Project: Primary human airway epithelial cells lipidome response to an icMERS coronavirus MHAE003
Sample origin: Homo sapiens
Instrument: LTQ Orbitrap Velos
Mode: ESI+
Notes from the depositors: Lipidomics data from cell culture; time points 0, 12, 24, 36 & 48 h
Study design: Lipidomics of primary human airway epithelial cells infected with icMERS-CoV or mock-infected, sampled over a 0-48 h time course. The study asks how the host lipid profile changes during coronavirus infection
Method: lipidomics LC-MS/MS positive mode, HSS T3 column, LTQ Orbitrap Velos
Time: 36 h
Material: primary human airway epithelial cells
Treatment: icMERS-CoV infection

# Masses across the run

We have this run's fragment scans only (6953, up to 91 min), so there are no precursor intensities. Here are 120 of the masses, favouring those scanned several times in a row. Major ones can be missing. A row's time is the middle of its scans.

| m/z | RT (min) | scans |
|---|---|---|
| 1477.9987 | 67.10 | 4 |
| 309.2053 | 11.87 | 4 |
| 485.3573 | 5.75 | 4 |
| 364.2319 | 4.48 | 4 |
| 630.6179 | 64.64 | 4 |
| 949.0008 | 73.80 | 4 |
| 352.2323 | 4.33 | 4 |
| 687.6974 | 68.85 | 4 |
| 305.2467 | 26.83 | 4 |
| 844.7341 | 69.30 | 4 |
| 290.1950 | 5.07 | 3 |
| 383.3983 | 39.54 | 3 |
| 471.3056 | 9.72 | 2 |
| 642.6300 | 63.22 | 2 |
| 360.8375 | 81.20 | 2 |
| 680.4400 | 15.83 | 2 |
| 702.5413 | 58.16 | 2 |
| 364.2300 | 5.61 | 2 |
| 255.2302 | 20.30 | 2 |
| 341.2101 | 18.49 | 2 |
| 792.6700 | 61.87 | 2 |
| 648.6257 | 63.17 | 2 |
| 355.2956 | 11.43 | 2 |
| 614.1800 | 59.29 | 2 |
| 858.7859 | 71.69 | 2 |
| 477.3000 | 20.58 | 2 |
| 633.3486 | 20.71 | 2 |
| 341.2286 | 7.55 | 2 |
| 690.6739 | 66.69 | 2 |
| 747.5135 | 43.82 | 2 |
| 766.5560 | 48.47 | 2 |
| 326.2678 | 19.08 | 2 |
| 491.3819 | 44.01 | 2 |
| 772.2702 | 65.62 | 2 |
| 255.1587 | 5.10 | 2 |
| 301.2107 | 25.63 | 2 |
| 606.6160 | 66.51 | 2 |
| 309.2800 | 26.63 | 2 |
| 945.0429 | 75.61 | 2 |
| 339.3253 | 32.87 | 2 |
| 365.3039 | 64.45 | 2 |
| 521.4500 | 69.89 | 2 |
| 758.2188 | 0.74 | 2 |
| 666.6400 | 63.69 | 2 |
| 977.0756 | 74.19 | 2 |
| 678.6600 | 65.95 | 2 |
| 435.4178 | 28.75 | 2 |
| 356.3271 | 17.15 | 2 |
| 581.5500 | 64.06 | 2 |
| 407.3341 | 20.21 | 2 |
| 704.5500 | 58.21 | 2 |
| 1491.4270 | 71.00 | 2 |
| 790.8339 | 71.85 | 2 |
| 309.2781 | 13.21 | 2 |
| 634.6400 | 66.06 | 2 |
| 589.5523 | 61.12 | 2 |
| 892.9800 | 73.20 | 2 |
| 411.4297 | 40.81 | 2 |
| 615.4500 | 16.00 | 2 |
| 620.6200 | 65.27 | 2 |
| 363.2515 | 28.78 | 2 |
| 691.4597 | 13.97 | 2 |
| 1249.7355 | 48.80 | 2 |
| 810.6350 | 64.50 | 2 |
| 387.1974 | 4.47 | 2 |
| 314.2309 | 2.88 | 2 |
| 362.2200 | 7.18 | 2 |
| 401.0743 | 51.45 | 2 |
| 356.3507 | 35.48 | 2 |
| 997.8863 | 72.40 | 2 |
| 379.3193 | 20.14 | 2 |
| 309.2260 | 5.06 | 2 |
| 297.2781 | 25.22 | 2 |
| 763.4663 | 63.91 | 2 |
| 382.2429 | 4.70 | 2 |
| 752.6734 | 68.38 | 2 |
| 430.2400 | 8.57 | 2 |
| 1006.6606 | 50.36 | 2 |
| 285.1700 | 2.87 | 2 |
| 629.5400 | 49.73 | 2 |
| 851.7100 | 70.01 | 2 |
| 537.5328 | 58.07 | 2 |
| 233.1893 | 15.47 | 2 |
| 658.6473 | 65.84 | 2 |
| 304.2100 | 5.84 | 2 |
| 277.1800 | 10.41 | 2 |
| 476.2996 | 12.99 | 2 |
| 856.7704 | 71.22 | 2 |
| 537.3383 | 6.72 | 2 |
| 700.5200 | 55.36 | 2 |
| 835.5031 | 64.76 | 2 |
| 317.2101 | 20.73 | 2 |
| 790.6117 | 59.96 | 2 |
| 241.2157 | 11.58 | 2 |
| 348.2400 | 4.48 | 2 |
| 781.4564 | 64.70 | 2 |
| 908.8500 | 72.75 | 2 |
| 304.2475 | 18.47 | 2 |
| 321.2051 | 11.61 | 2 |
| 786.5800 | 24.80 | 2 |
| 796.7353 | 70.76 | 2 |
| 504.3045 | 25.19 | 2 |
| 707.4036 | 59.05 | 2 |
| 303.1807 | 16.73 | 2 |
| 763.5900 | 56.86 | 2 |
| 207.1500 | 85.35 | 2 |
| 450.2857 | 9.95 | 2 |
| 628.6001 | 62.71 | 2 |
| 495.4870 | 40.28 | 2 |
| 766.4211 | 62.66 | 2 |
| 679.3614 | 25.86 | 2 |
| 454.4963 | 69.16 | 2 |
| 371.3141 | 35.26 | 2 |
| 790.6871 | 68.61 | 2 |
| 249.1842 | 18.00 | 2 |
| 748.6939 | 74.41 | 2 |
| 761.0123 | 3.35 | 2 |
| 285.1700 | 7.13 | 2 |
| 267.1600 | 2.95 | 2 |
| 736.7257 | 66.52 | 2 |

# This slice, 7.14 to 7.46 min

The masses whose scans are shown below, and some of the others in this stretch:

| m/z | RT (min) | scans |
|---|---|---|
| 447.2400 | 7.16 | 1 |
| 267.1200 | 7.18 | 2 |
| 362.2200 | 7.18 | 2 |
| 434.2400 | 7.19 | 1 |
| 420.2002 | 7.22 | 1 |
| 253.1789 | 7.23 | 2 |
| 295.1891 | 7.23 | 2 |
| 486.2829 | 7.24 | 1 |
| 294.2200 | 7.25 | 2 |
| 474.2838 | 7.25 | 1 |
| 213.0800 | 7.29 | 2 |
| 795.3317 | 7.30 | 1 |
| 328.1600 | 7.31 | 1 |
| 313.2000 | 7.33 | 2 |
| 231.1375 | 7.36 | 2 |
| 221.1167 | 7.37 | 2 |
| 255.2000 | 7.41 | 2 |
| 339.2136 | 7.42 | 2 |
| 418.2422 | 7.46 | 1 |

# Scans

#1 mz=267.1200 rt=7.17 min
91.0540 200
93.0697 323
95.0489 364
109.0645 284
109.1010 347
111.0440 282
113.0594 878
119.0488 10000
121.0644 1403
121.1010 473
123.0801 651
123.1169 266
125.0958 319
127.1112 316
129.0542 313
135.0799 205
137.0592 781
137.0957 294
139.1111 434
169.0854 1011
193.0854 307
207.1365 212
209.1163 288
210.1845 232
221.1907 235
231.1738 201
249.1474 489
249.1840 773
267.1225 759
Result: Fragment formulas: 169.0854 C9H13O3+, 137.0592 C8H9O2+, 123.0801 C8H11O+, 121.0644 C8H9O+, 119.0488 C8H7O+, 113.0594 C6H9O2+. Likely formula C14H18O5 ([M+H]+, ion C14H19O5+). Confidence 0.91. Likely class: Benzene and substituted derivatives.

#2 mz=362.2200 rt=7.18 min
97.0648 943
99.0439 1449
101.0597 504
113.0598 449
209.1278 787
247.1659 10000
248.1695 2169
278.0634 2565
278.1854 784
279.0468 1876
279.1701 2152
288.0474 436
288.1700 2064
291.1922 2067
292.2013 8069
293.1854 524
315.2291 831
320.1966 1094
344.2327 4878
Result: Fragments with one fitting formula: 101.0597 C5H9O2+, 99.0439 C5H7O2+, 97.0648 C6H9O+.

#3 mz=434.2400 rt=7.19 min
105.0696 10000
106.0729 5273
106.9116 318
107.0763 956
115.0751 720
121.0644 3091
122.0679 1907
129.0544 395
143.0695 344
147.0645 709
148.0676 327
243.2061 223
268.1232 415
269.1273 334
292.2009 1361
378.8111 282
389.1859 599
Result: Fragments with one fitting formula: 121.0644 C8H9O+, 115.0751 C6H11O2+, 105.0696 C8H9+. Tentative formulas, best first: C19H37N3O6P+, score 0.25.

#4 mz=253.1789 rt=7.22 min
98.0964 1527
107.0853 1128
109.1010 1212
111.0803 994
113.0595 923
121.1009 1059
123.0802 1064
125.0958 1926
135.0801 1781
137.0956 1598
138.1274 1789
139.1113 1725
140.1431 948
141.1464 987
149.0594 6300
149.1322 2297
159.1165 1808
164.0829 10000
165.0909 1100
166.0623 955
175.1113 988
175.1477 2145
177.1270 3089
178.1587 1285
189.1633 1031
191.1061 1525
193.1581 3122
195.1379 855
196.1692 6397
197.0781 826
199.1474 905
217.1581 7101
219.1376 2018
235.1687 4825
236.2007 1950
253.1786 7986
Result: Assigned product ions: 235.1687 C15H23O2+, 217.1581 C15H21O+, 193.1581 C13H21O+. Likely formula C15H24O3 ([M+H]+, ion C15H25O3+). Confidence 0.95.

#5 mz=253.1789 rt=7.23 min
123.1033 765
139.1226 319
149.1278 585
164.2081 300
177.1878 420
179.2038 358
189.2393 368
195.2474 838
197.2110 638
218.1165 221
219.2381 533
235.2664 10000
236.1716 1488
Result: Composition C15H25O3+; not identified further. This scan alone may not settle the call. Much of the strong signal is not assigned to this ion.

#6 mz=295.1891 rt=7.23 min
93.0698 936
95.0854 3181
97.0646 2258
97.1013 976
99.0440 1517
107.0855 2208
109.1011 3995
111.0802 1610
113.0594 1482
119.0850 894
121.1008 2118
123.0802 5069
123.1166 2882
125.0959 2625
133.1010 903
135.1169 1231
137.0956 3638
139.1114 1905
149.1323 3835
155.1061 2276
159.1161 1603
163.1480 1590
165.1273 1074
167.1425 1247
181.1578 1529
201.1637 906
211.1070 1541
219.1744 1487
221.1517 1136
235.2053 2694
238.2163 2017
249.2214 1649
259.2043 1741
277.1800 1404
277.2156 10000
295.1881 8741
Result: Mass differences fit H2O to 277.1800, C5H8O4 to 163.1480, C6H10O4 to 149.1323. Peaks explained: 149.1323 C11H17+, 137.0956 C9H13O+, 123.0802 C8H11O+, 109.1011 C8H13+. Composition C17H27O4+; not identified further. Confidence 0.98.

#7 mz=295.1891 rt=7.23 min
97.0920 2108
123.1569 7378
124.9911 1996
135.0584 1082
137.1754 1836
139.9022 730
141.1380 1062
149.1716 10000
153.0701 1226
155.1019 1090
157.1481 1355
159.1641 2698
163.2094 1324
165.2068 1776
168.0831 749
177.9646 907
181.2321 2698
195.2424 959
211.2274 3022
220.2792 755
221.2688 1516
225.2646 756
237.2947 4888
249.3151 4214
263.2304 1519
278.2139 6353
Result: Composition C17H27O4+; not identified further. This scan alone may not settle the call. Much of the strong signal is not assigned to this ion.

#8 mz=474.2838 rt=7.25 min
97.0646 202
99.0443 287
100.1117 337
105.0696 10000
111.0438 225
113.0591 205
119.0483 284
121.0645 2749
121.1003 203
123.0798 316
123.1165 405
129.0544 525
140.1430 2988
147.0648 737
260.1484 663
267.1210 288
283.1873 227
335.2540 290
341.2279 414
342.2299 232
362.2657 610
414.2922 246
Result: Tentative formulas, best first: C27H40NO6+, score 0.70. Under C27H40NO6+: peaks explained: 147.0648 C6H11O4+, 140.1430 C9H18N+, 121.0645 C8H9O+, 105.0696 C8H9+.

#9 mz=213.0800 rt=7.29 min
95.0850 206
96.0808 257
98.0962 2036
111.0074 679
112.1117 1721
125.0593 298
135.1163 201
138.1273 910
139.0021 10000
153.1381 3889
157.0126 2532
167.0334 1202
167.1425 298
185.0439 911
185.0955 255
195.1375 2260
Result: Fragments with one fitting formula: 112.1117 C7H14N+, 98.0962 C6H12N+.

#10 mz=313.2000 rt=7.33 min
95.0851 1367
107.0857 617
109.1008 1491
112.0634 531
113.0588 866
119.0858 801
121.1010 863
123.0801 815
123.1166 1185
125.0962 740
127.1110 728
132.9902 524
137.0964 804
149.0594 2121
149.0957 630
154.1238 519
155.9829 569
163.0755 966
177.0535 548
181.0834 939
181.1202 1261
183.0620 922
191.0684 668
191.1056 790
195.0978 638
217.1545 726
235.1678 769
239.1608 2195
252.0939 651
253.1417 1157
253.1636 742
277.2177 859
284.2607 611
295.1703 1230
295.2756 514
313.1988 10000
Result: Assigned ions: 149.0594 C9H9O2+, 123.1166 C9H15+, 109.1008 C8H13+, 95.0851 C7H11+. Best ion formula, uncertain: C17H29O5+. Confidence 0.69. Likely class: Prenol lipids.

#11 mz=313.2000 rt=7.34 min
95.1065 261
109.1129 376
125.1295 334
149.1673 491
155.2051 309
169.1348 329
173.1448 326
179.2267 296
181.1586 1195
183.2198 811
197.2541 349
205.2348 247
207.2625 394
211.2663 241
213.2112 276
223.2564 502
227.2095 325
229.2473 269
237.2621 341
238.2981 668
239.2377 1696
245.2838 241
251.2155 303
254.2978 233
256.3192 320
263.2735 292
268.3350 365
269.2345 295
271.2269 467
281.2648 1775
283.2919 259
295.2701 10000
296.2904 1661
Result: Mass differences fit C5H8O4 to 181.1586. Best ion formula, uncertain: C17H29O5+. This scan alone may not settle the call. Much of the strong signal is not assigned to this ion.

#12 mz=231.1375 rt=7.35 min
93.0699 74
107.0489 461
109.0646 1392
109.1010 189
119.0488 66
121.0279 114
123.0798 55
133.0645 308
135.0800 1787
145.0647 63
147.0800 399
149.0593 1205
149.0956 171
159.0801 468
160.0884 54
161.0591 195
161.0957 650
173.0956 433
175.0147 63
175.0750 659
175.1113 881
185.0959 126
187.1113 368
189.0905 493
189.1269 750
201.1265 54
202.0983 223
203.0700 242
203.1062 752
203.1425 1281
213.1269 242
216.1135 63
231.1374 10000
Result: Assigned ions: 203.1425 C14H19O+, 203.1062 C13H15O2+, 175.1113 C12H15O+, 149.0593 C9H9O2+, 135.0800 C9H11O+, 109.0646 C7H9O+. Composition C15H19O2+; not identified further. Confidence 0.99.

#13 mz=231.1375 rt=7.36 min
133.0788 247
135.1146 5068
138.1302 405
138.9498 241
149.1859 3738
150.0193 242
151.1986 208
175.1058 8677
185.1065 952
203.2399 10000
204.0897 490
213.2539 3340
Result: Composition C15H19O2+; not identified further. This scan alone may not settle the call. Much of the strong signal is not assigned to this ion.

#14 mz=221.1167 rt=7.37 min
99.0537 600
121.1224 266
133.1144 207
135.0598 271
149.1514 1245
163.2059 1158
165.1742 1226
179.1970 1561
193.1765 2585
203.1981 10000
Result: Composition C13H17O3+; not identified further. This scan alone may not settle the call. Much of the strong signal is not assigned to this ion.

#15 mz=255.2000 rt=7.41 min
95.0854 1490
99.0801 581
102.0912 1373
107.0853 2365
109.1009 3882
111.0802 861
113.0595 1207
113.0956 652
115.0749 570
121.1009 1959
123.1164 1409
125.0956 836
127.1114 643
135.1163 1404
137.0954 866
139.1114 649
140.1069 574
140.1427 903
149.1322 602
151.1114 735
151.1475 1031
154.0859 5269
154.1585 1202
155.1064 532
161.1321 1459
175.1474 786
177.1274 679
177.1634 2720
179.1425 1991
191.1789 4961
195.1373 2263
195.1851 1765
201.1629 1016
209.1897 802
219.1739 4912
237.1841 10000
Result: Unknown.

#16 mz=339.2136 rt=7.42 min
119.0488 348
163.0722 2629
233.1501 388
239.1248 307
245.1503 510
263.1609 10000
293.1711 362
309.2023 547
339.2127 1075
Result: Tentative formulas, best first: C17H32NaO5+, score 0.10.

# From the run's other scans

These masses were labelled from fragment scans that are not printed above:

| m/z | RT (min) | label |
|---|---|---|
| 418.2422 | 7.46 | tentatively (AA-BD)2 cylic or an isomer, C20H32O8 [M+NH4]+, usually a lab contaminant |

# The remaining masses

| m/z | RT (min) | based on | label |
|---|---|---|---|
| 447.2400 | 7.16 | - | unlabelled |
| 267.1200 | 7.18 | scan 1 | probably C14H18O5 [M+H]+ |
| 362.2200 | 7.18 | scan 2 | unlabelled |
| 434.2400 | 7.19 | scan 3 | unlabelled |
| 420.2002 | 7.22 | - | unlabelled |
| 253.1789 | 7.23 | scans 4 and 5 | probably C15H24O3 [M+H]+ |
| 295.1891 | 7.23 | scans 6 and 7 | C17H27O4+ |
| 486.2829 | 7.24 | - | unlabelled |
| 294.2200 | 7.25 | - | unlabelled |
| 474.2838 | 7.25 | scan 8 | unlabelled |
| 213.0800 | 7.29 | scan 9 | unlabelled |
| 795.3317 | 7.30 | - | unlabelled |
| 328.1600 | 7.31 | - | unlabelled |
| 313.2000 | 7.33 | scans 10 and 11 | tentatively C17H29O5+ |
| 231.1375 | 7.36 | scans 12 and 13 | C15H19O2+ |
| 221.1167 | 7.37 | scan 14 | probably C13H17O3+ (the spectrum may be mixed) |
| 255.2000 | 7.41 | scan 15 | unlabelled |
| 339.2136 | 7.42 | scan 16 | unlabelled |